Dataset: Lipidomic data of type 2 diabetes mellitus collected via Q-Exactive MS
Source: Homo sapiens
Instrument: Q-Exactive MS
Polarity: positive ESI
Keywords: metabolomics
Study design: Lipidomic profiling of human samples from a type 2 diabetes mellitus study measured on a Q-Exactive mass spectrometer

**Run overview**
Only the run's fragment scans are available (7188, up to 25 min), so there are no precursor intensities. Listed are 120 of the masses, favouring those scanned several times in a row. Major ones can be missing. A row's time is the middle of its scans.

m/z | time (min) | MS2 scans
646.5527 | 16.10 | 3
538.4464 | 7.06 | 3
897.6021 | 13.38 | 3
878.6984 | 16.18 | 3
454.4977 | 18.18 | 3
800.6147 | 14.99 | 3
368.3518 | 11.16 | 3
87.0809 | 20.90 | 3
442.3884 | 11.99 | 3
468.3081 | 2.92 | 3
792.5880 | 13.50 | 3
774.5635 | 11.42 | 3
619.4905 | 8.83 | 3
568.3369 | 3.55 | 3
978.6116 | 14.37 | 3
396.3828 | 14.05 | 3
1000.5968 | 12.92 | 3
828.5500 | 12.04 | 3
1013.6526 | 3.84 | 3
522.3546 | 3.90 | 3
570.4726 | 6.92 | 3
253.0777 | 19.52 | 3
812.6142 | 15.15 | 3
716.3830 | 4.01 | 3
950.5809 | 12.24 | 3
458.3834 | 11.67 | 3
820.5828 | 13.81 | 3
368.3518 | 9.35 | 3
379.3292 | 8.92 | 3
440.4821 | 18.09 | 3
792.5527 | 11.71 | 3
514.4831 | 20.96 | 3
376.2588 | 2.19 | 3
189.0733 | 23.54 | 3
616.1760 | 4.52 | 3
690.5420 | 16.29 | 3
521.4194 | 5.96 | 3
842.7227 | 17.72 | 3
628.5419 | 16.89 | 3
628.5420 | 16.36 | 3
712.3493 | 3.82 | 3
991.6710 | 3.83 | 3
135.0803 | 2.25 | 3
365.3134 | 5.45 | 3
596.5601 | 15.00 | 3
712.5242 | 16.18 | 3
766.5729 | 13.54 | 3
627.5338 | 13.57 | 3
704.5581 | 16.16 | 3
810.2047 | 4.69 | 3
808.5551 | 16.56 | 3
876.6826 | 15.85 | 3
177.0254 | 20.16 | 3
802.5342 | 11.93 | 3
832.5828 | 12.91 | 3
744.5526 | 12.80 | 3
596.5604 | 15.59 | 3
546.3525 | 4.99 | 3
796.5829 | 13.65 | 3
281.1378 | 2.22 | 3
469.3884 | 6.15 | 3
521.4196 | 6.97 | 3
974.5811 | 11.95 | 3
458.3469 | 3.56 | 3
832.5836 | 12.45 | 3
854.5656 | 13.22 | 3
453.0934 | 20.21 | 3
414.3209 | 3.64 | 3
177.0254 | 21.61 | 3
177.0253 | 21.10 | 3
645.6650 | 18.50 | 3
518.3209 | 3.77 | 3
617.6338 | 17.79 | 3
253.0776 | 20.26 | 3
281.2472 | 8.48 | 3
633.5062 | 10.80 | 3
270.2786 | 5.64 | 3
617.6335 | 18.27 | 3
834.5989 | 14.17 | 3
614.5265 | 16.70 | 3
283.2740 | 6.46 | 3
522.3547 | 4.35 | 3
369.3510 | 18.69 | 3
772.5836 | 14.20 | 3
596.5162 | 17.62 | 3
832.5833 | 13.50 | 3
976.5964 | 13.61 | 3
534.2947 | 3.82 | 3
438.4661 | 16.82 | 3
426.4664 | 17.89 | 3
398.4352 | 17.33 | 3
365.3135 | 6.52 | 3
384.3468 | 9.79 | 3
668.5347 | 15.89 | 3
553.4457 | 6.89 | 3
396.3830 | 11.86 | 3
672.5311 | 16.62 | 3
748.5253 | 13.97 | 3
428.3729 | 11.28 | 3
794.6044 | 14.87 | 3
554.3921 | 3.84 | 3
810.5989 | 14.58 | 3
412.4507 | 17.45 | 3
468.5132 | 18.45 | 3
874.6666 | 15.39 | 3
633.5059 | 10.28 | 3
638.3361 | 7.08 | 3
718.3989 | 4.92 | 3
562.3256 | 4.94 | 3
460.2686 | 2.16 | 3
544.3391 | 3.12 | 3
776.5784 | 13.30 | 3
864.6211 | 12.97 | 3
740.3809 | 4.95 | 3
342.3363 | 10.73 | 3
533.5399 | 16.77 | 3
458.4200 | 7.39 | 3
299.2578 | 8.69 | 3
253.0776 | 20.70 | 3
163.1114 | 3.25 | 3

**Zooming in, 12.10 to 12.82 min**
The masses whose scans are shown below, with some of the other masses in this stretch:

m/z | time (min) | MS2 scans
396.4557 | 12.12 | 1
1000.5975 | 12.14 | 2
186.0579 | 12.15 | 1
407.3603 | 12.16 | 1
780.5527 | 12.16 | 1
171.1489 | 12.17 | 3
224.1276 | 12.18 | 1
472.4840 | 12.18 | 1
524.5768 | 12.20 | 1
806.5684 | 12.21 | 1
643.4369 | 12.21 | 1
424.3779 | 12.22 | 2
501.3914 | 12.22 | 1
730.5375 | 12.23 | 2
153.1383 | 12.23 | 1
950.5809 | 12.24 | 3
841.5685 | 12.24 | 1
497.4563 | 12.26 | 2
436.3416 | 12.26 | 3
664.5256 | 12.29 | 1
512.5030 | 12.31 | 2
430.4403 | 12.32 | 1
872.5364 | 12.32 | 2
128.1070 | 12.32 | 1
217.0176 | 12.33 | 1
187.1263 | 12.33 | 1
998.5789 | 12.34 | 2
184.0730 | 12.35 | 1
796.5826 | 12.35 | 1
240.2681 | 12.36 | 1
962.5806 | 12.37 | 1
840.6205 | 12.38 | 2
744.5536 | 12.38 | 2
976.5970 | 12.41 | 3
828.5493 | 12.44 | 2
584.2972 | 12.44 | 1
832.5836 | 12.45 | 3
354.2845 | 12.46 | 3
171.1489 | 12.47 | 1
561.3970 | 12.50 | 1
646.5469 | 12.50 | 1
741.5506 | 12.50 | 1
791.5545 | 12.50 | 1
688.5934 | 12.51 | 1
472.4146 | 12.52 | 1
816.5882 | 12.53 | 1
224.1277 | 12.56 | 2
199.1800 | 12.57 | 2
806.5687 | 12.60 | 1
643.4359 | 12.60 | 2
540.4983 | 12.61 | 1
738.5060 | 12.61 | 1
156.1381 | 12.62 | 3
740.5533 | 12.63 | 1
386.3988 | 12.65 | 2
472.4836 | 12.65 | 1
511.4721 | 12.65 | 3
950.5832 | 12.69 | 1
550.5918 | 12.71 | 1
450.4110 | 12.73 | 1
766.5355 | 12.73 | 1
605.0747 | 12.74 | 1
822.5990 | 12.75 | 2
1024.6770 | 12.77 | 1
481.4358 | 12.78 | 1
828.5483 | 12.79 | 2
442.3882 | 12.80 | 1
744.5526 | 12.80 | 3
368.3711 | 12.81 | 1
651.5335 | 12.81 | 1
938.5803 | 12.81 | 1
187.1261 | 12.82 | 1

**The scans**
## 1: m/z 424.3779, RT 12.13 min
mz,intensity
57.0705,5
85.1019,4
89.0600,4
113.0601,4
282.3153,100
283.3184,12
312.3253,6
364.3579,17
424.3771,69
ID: Ion formula probably C26H50NO3+. Estimated probability 0.77.
Peaks:
57.0705 C4H9+
282.3153 C19H40N+
364.3579 C24H46NO+ (C2H4O2 lost)
424.3771 C26H50NO3+ (precursor)

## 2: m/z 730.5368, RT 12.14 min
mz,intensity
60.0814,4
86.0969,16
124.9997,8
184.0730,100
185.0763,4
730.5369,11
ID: Level 3: PC 32:2 | C40H76NO8P | [M+H]+.
Peaks:
86.0969 C5H12N+
124.9997 C2H6O4P+
184.0730 C5H15NO4P+
730.5369 C40H77NO8P+ (precursor)

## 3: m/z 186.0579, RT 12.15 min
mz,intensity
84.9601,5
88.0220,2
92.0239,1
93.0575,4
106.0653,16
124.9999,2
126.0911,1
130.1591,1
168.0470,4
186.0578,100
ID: Ion formula probably C8H12NO2S+. Estimated probability 0.62.
Peaks:
88.0220 C3H6NS+ (C5H6O2 lost)
93.0575 C6H7N+•
106.0653 C7H8N+ (CH4O2S lost)
126.0911 C7H12NO+ (COS lost)
186.0578 C8H12NO2S+ (precursor)

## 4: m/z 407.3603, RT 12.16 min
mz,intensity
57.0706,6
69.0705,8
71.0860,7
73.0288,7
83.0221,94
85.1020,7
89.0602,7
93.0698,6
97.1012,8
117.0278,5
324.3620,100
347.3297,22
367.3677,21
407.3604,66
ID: By mass alone: 97.1012 C7H13+, 93.0698 C7H9+, 89.0602 C4H9O2+, 73.0288 C3H5O2+, 71.0860 C5H11+. No confident formula. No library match.

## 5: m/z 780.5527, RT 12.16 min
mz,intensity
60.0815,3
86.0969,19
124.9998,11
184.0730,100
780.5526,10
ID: Fragments are those of a phosphatidylcholine. Mass fits PC 36:5, C44H78NO8P, as [M+H]+.
Peaks:
86.0969 C5H12N+
124.9998 C2H6O4P+
184.0730 C5H15NO4P+
780.5526 C44H79NO8P+ (precursor)

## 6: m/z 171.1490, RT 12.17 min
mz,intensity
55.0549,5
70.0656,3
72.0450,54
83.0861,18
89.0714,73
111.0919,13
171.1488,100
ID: C9H19N2O+; most likely C9H18N2O as [M+H]+. No structure assigned. Estimated probability 0.92.
Candidates for C9H18N2O [M+H]+, with the chance of each:
3-Cyclohexyl-1,1-dimethylurea, CN(C)C(=O)NC1CCCCC1: 0.28
none of these: 0.72
Peaks:
55.0549 C4H7+
70.0656 C4H8N+
72.0450 C3H6NO+ (C6H13N lost)
83.0861 C6H11+ (C3H8N2O lost)
89.0714 C3H9N2O+ (C6H10 lost)
111.0919 C6H11N2+ (C3H8O lost)
171.1488 C9H19N2O+ (precursor)

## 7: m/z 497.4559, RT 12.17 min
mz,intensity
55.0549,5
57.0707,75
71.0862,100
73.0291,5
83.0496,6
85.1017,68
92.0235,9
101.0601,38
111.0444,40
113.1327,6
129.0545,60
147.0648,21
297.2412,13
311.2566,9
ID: Composition C31H61O4+; not identified further. Estimated probability 0.99.
Peaks:
55.0549 C4H7+
57.0707 C4H9+
71.0862 C5H11+
73.0291 C3H5O2+
83.0496 C5H7O+
85.1017 C6H13+
101.0601 C5H9O2+
111.0444 C6H7O2+
113.1327 C8H17+
129.0545 C6H9O3+
147.0648 C6H11O4+

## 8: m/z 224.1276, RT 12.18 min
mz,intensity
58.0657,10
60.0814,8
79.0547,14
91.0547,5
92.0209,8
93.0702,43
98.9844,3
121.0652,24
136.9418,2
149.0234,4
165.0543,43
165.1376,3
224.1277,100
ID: Composition C12H18NO3+; not identified further. Estimated probability 1.00.
Candidates for C12H18NO3 [M]+, with the chance of each:
tyrosine betaine, C[N+](C)(C)C(Cc1ccc(O)cc1)C(=O)O: 0.10
C[N+](C)(C)CC(OC(=O)O)c1ccccc1 (in silico): 0.05
none of these: 0.85
Peaks:
58.0657 C3H8N+
60.0814 C3H10N+
79.0547 C6H7+
91.0547 C7H7+
93.0702 C7H9+
121.0652 C8H9O+
165.0543 C9H9O3+ (C3H9N lost)
224.1277 C12H18NO3+ (precursor)

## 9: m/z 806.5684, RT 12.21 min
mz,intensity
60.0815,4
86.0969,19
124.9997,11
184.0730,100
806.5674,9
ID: phosphatidylcholine; PC 38:6; C46H80NO8P; [M+H]+.
Peaks:
86.0969 C5H12N+
124.9997 C2H6O4P+
184.0730 C5H15NO4P+
806.5674 C46H81NO8P+ (precursor)

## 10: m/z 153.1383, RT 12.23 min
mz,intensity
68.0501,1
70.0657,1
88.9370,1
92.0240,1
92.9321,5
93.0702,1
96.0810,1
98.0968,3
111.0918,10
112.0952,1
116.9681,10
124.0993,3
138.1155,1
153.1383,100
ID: Composition C9H17N2+; not identified further. Estimated probability 0.99.
Peaks:
68.0501 C4H6N+ (C5H11N lost)
70.0657 C4H8N+ (C5H9N lost)
93.0702 C7H9+ (C2H8N2 lost)
96.0810 C6H10N+ (C3H7N lost)
98.0968 C6H12N+ (C3H5N lost)
111.0918 C6H11N2+ (C3H6 lost)
153.1383 C9H17N2+ (precursor)

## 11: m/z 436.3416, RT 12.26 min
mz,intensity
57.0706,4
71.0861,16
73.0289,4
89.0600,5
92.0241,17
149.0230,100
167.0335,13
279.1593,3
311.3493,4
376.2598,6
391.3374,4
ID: C26H46NO4+; most likely C26H42O4 as [M+NH4]+. No structure assigned. Estimated probability 0.90. Class: Benzene and substituted derivatives.
Candidates for C26H42O4 [M+NH4]+, with the chance of each:
Dinonyl phthalate, CCCCCCCCCOC(=O)c1ccccc1C(=O)OCCCCCCCCC: 0.11
Octyl decyl phthalate, CCCCCCCCCCOC(=O)c1ccccc1C(=O)OCCCCCCCC: 0.05
1-O-heptyl 2-O-undecyl benzene-1,2-dicarboxylate, CCCCCCCCCCCOC(=O)c1ccccc1C(=O)OCCCCCCC: 0.04
bis(2-ethylheptyl) benzene-1,2-dicarboxylate, CCCCCC(CC)COC(=O)c1ccccc1C(=O)OCC(CC)CCCCC: 0.03
none of these: 0.77
Peaks:
71.0861 C5H11+
149.0230 C8H5O3+
167.0335 C8H7O4+

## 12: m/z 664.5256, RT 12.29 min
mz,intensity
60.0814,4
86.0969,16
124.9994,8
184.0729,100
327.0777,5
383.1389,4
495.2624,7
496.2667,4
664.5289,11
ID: ether phosphatidylcholine; PC O-28:0; C36H74NO7P; [M+H]+.
Peaks:
60.0814 C3H10N+
86.0969 C5H12N+
124.9994 C2H6O4P+
184.0729 C5H15NO4P+
664.5289 C36H75NO7P+ (precursor)

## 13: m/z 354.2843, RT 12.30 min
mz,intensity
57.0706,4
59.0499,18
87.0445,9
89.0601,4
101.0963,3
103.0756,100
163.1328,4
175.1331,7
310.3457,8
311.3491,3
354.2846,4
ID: C17H40NO6+; most likely C17H36O6 as [M+NH4]+. No structure assigned. Estimated probability 0.94. Class: Organooxygen compounds.
Candidates for C17H36O6 [M+NH4]+, with the chance of each:
CCCCOCCOCCOCOCCOCCOCCCC: 0.42
none of these: 0.58
Peaks:
59.0499 C3H7O+
87.0445 C4H7O2+
103.0756 C5H11O2+
175.1331 C9H19O3+
354.2846 C17H40NO6+ (precursor)

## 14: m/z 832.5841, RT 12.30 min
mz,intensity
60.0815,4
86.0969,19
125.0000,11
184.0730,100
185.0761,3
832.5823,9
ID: Level 3: PC 40:7 | C48H82NO8P | [M+H]+.
Peaks:
86.0969 C5H12N+
125.0000 C2H6O4P+
184.0730 C5H15NO4P+
832.5823 C48H83NO8P+ (precursor)

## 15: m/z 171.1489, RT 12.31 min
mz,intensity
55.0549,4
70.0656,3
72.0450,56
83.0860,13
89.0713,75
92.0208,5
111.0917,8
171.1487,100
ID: C9H19N2O+; most likely C9H18N2O as [M+H]+. No structure assigned. Estimated probability 0.92.
Candidates for C9H18N2O [M+H]+, with the chance of each:
3-Cyclohexyl-1,1-dimethylurea, CN(C)C(=O)NC1CCCCC1: 0.28
none of these: 0.72
Peaks:
55.0549 C4H7+
72.0450 C3H6NO+ (C6H13N lost)
83.0860 C6H11+ (C3H8N2O lost)
89.0713 C3H9N2O+ (C6H10 lost)
111.0917 C6H11N2+ (C3H8O lost)
171.1487 C9H19N2O+ (precursor)

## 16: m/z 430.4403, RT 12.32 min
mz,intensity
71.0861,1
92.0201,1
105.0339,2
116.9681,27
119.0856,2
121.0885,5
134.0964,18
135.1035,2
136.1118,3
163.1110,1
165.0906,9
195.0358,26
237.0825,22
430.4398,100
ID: By mass alone: 134.0964 C9H12N+, 119.0856 C9H11+, 71.0861 C5H11+. No confident formula. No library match.

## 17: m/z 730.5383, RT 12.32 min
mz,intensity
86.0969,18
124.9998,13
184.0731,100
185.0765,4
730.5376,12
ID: phosphatidylcholine; PC 32:2; C40H76NO8P; [M+H]+.
Peaks:
86.0969 C5H12N+
124.9998 C2H6O4P+
184.0731 C5H15NO4P+
730.5376 C40H77NO8P+ (precursor)

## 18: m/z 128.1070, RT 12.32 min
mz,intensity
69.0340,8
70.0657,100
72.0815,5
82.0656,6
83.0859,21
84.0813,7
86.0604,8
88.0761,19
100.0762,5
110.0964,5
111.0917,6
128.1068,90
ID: Composition C7H14NO+; not identified further. Estimated probability 0.99.
Peaks:
69.0340 C4H5O+ (C3H9N lost)
70.0657 C4H8N+ (C3H6O lost)
72.0815 C4H10N+ (C3H4O lost)
82.0656 C5H8N+ (C2H6O lost)
83.0859 C6H11+ (CH3NO lost)
84.0813 C5H10N+ (C2H4O lost)
86.0604 C4H8NO+ (C3H6 lost)
88.0761 C4H10NO+ (C3H4 lost)
100.0762 C5H10NO+ (C2H4 lost)
110.0964 C7H12N+ (H2O lost)
128.1068 C7H14NO+ (precursor)

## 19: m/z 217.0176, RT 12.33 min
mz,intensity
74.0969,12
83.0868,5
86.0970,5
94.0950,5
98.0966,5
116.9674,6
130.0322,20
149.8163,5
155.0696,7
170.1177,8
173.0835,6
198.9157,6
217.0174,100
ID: No confident formula. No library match.

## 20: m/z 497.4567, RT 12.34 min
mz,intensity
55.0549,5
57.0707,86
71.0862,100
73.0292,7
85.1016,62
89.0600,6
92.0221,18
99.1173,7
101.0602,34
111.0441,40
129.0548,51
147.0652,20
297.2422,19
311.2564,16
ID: Composition C31H61O4+; not identified further. Estimated probability 0.99.
Peaks:
55.0549 C4H7+
57.0707 C4H9+
71.0862 C5H11+
73.0292 C3H5O2+
85.1016 C6H13+
99.1173 C7H15+
101.0602 C5H9O2+
111.0441 C6H7O2+
129.0548 C6H9O3+
147.0652 C6H11O4+
297.2422 C18H33O3+

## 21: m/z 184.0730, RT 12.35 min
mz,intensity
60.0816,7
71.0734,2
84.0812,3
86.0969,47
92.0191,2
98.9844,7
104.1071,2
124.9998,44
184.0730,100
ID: Composition C5H15NO4P+; not identified further. Estimated probability 1.00.
Peaks:
60.0816 C3H10N+
84.0812 C5H10N+
86.0969 C5H12N+ (H3PO4 lost)
98.9844 H4O4P+ (C5H11N lost)
124.9998 C2H6O4P+ (C3H9N lost)
184.0730 C5H15NO4P+ (precursor)

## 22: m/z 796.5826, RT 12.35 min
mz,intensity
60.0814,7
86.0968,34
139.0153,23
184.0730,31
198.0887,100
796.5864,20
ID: C45H83NO8P+; most likely C45H82NO8P as [M+H]+. No structure assigned. Estimated probability 0.98. Class: Glycerophospholipids.
Candidates for C45H83NO8P [M]+, with the chance of each:
CCCCCC=CCC=CCC=CCC=CCCCC(=O)OC(COC(=O)CCCCCCCCCCCCCCC)COP(=O)(OC)OCC[N+](C)(C)C (in silico): 0.06
CCCCCC=CCC=CCCCCCCCC(=O)OCC(COP(=O)(OC)OCC[N+](C)(C)C)OC(=O)CCCCCCCC=CCC=CCCCCC (in silico): 0.06
none of these: 0.88
Peaks:
60.0814 C3H10N+
86.0968 C5H12N+
139.0153 C3H8O4P+
184.0730 C5H15NO4P+
198.0887 C6H17NO4P+
796.5864 C45H83NO8P+ (precursor)

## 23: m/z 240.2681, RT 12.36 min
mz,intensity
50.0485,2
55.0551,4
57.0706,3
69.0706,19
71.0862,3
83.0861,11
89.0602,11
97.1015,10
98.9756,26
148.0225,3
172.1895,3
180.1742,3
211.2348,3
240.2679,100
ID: Composition C16H34N+; not identified further. Estimated probability 1.00.
Peaks:
55.0551 C4H7+
57.0706 C4H9+
69.0706 C5H9+
71.0862 C5H11+
83.0861 C6H11+
97.1015 C7H13+
240.2679 C16H34N+ (precursor)

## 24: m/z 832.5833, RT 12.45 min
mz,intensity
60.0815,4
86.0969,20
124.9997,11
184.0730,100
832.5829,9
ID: Level 3: PC 40:7 | C48H82NO8P | [M+H]+. Only the total of carbons and double bonds is known.
Peaks:
86.0969 C5H12N+
124.9997 C2H6O4P+
184.0730 C5H15NO4P+
832.5829 C48H83NO8P+ (precursor)

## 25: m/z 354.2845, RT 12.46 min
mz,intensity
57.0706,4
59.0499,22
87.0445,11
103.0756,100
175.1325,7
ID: C17H40NO6+; most likely C17H36O6 as [M+NH4]+. No structure assigned. Estimated probability 0.95. Class: Organooxygen compounds.
Candidates for C17H36O6 [M+NH4]+, with the chance of each:
CCCCOCCOCCOCOCCOCCOCCCC: 0.42
none of these: 0.58
Peaks:
57.0706 C4H9+
59.0499 C3H7O+
87.0445 C4H7O2+
103.0756 C5H11O2+
175.1325 C9H19O3+

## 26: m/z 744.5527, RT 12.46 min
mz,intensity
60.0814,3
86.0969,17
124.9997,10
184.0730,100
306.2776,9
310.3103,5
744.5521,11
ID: Composition C41H79NO8P+; not identified further. Estimated probability 0.99. Class: Glycerophospholipids.
Peaks:
86.0969 C5H12N+
124.9997 C2H6O4P+
184.0730 C5H15NO4P+
310.3103 C20H40NO+
744.5521 C41H79NO8P+ (precursor)

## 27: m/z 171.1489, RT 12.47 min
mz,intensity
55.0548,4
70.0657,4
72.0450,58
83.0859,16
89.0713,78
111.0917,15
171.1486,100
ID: C9H19N2O+; most likely C9H18N2O as [M+H]+. No structure assigned. Estimated probability 0.92.
Candidates for C9H18N2O [M+H]+, with the chance of each:
3-Cyclohexyl-1,1-dimethylurea, CN(C)C(=O)NC1CCCCC1: 0.28
none of these: 0.72
Peaks:
55.0548 C4H7+
70.0657 C4H8N+
72.0450 C3H6NO+ (C6H13N lost)
83.0859 C6H11+ (C3H8N2O lost)
89.0713 C3H9N2O+ (C6H10 lost)
111.0917 C6H11N2+ (C3H8O lost)
171.1486 C9H19N2O+ (precursor)

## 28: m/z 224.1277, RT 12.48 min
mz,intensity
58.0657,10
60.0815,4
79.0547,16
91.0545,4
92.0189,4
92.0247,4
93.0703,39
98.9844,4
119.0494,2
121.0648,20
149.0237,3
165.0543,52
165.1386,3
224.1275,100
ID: Composition C12H18NO3+; not identified further. Estimated probability 1.00.
Candidates for C12H18NO3 [M]+, with the chance of each:
tyrosine betaine, C[N+](C)(C)C(Cc1ccc(O)cc1)C(=O)O: 0.10
C[N+](C)(C)CC(OC(=O)O)c1ccccc1 (in silico): 0.05
none of these: 0.85
Peaks:
58.0657 C3H8N+
60.0815 C3H10N+
79.0547 C6H7+
91.0545 C7H7+
93.0703 C7H9+
119.0494 C8H7O+
121.0648 C8H9O+
165.0543 C9H9O3+ (C3H9N lost)
224.1275 C12H18NO3+ (precursor)

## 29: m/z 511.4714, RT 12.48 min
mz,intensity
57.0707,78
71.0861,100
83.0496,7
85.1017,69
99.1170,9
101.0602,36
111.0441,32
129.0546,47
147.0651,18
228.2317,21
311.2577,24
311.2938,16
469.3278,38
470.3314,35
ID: Composition C32H63O4+; not identified further. Estimated probability 0.99. Class: Fatty Acyls.
Peaks:
57.0707 C4H9+
71.0861 C5H11+
83.0496 C5H7O+
85.1017 C6H13+
99.1170 C7H15+
101.0602 C5H9O2+
111.0441 C6H7O2+
129.0546 C6H9O3+
147.0651 C6H11O4+
311.2577 C19H35O3+

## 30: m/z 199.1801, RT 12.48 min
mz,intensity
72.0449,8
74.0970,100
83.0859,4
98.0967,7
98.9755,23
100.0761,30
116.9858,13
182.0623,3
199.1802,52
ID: C11H23N2O+; most likely C11H22N2O as [M+H]+. No structure assigned. Estimated probability 0.96.
Candidates for C11H22N2O [M+H]+, with the chance of each:
3-cyclohexyl-1,1-diethylurea, CCN(CC)C(=O)NC1CCCCC1: 0.13
none of these: 0.87
Peaks:
72.0449 C3H6NO+
74.0970 C4H12N+
98.0967 C6H12N+
100.0761 C5H10NO+ (C6H13N lost)
199.1802 C11H23N2O+ (precursor)

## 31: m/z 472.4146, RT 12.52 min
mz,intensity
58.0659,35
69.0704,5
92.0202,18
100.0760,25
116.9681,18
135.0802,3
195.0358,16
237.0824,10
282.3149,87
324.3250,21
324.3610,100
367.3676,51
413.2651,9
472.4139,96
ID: By mass alone: 100.0760 C5H10NO+, 69.0704 C5H9+. No confident formula. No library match.

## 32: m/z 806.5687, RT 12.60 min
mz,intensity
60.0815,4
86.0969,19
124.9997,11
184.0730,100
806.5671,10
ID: PC 38:6, C46H80NO8P, [M+H]+; phosphatidylcholine by its class-specific fragments.
Peaks:
86.0969 C5H12N+
124.9997 C2H6O4P+
184.0730 C5H15NO4P+
806.5671 C46H81NO8P+ (precursor)

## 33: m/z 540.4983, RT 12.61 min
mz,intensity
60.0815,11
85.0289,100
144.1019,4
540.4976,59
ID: CAR 26:0, C33H65NO4, [M+H]+; acylcarnitine by its class-specific fragments. The spectrum gives chain length, not branching or attachment site.
Peaks:
60.0815 C3H10N+
85.0289 C4H5O2+
540.4976 C33H66NO4+ (precursor)

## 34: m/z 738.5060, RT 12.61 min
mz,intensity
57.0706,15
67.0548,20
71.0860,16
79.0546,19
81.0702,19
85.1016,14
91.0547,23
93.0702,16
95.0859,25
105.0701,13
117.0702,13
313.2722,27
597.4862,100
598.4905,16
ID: Composition C41H73NO8P+; not identified further. Estimated probability 1.00. Class: Glycerophospholipids.
Peaks:
57.0706 C4H9+
67.0548 C5H7+
71.0860 C5H11+
79.0546 C6H7+
81.0702 C6H9+
85.1016 C6H13+
91.0547 C7H7+
93.0702 C7H9+
95.0859 C7H11+
105.0701 C8H9+
117.0702 C9H9+

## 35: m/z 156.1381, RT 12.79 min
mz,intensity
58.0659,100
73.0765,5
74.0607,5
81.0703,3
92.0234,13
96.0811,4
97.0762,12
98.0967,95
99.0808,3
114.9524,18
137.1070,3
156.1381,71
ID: [M+H]+ of C9H17NO; best candidate, uncertain: Triacetonamine, CC1(C)CC(=O)CC(C)(C)N1. Estimated probability 0.66.
Candidates for C9H17NO [M+H]+, with the chance of each:
Triacetonamine, CC1(C)CC(=O)CC(C)(C)N1: 0.66
none of these: 0.34
Peaks:
58.0659 C3H8N+ (C6H10O lost)
74.0607 C3H8NO+ (C6H10 lost)
96.0811 C6H10N+ (C3H8O lost)
98.0967 C6H12N+ (C3H6O lost)
156.1381 C9H18NO+ (precursor)

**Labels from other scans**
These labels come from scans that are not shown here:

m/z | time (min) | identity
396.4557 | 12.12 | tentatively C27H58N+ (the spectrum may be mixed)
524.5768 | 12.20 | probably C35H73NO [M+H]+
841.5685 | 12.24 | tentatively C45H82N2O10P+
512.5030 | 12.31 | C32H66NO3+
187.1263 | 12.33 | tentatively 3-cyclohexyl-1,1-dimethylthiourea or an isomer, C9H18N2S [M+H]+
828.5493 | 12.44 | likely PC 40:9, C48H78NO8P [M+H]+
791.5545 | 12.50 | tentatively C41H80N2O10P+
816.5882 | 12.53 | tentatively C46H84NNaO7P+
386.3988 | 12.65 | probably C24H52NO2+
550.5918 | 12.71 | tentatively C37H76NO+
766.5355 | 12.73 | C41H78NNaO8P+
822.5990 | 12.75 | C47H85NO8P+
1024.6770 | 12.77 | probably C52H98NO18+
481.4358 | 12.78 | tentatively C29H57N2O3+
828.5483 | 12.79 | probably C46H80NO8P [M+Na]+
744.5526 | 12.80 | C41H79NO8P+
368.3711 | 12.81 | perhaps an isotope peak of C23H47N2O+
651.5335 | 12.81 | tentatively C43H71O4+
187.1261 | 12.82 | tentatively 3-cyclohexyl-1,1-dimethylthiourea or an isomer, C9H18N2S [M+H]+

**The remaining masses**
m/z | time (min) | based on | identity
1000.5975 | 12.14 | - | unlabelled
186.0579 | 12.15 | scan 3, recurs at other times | tentatively C8H12NO2S+ (perhaps background, or a peak's tail)
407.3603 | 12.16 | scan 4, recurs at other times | unlabelled (perhaps background, or a peak's tail)
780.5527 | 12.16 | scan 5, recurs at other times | PC 36:5, C44H78NO8P [M+H]+ (perhaps background, or a peak's tail)
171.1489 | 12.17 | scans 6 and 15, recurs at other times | probably C9H18N2O [M+H]+ (perhaps background, or a peak's tail)
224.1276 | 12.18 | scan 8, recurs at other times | C12H18NO3+ (perhaps background, or a peak's tail)
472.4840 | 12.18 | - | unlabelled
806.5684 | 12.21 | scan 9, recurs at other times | PC 38:6, C46H80NO8P [M+H]+ (perhaps background, or a peak's tail)
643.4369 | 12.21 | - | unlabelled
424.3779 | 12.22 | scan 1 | tentatively C26H50NO3+
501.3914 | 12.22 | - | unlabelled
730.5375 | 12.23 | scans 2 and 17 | PC 32:2, C40H76NO8P [M+H]+
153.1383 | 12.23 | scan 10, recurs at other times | C9H17N2+ (perhaps background, or a peak's tail)
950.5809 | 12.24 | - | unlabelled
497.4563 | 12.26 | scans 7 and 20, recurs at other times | C31H61O4+ (perhaps background, or a peak's tail)
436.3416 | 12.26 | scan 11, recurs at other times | probably C26H42O4 [M+NH4]+ (perhaps background, or a peak's tail)
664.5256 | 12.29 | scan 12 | PC O-28:0, C36H74NO7P [M+H]+
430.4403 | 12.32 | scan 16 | unlabelled
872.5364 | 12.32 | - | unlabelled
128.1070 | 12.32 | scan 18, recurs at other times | C7H14NO+ (perhaps background, or a peak's tail)
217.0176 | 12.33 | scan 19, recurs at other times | unlabelled (perhaps background, or a peak's tail)
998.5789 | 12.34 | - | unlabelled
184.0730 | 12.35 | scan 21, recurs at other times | C5H15NO4P+ (perhaps background, or a peak's tail)
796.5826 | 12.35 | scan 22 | probably C45H82NO8P [M+H]+
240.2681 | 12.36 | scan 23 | C16H34N+
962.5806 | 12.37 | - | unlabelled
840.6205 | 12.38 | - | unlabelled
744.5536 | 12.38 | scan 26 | C41H79NO8P+
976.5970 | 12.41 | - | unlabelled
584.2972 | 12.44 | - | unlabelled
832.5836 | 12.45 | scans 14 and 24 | PC 40:7, C48H82NO8P [M+H]+
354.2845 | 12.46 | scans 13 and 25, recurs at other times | probably C17H36O6 [M+NH4]+ (perhaps background, or a peak's tail)
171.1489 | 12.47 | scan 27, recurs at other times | probably C9H18N2O [M+H]+ (perhaps background, or a peak's tail)
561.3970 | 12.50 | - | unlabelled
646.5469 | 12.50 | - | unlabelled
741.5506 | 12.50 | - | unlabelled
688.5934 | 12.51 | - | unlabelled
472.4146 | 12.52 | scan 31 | unlabelled
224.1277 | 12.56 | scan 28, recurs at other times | C12H18NO3+ (perhaps background, or a peak's tail)
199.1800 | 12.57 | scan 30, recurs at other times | probably C11H22N2O [M+H]+ (perhaps background, or a peak's tail)
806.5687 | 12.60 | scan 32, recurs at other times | PC 38:6, C46H80NO8P [M+H]+ (perhaps background, or a peak's tail)
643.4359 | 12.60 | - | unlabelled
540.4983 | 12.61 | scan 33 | CAR 26:0, C33H65NO4 [M+H]+
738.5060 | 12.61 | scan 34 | C41H73NO8P+
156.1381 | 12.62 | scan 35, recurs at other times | tentatively Triacetonamine, C9H17NO [M+H]+, usually a lab contaminant (perhaps background, or a peak's tail)
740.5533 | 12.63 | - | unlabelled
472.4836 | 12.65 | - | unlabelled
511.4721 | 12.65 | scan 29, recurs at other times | C32H63O4+ (perhaps background, or a peak's tail)
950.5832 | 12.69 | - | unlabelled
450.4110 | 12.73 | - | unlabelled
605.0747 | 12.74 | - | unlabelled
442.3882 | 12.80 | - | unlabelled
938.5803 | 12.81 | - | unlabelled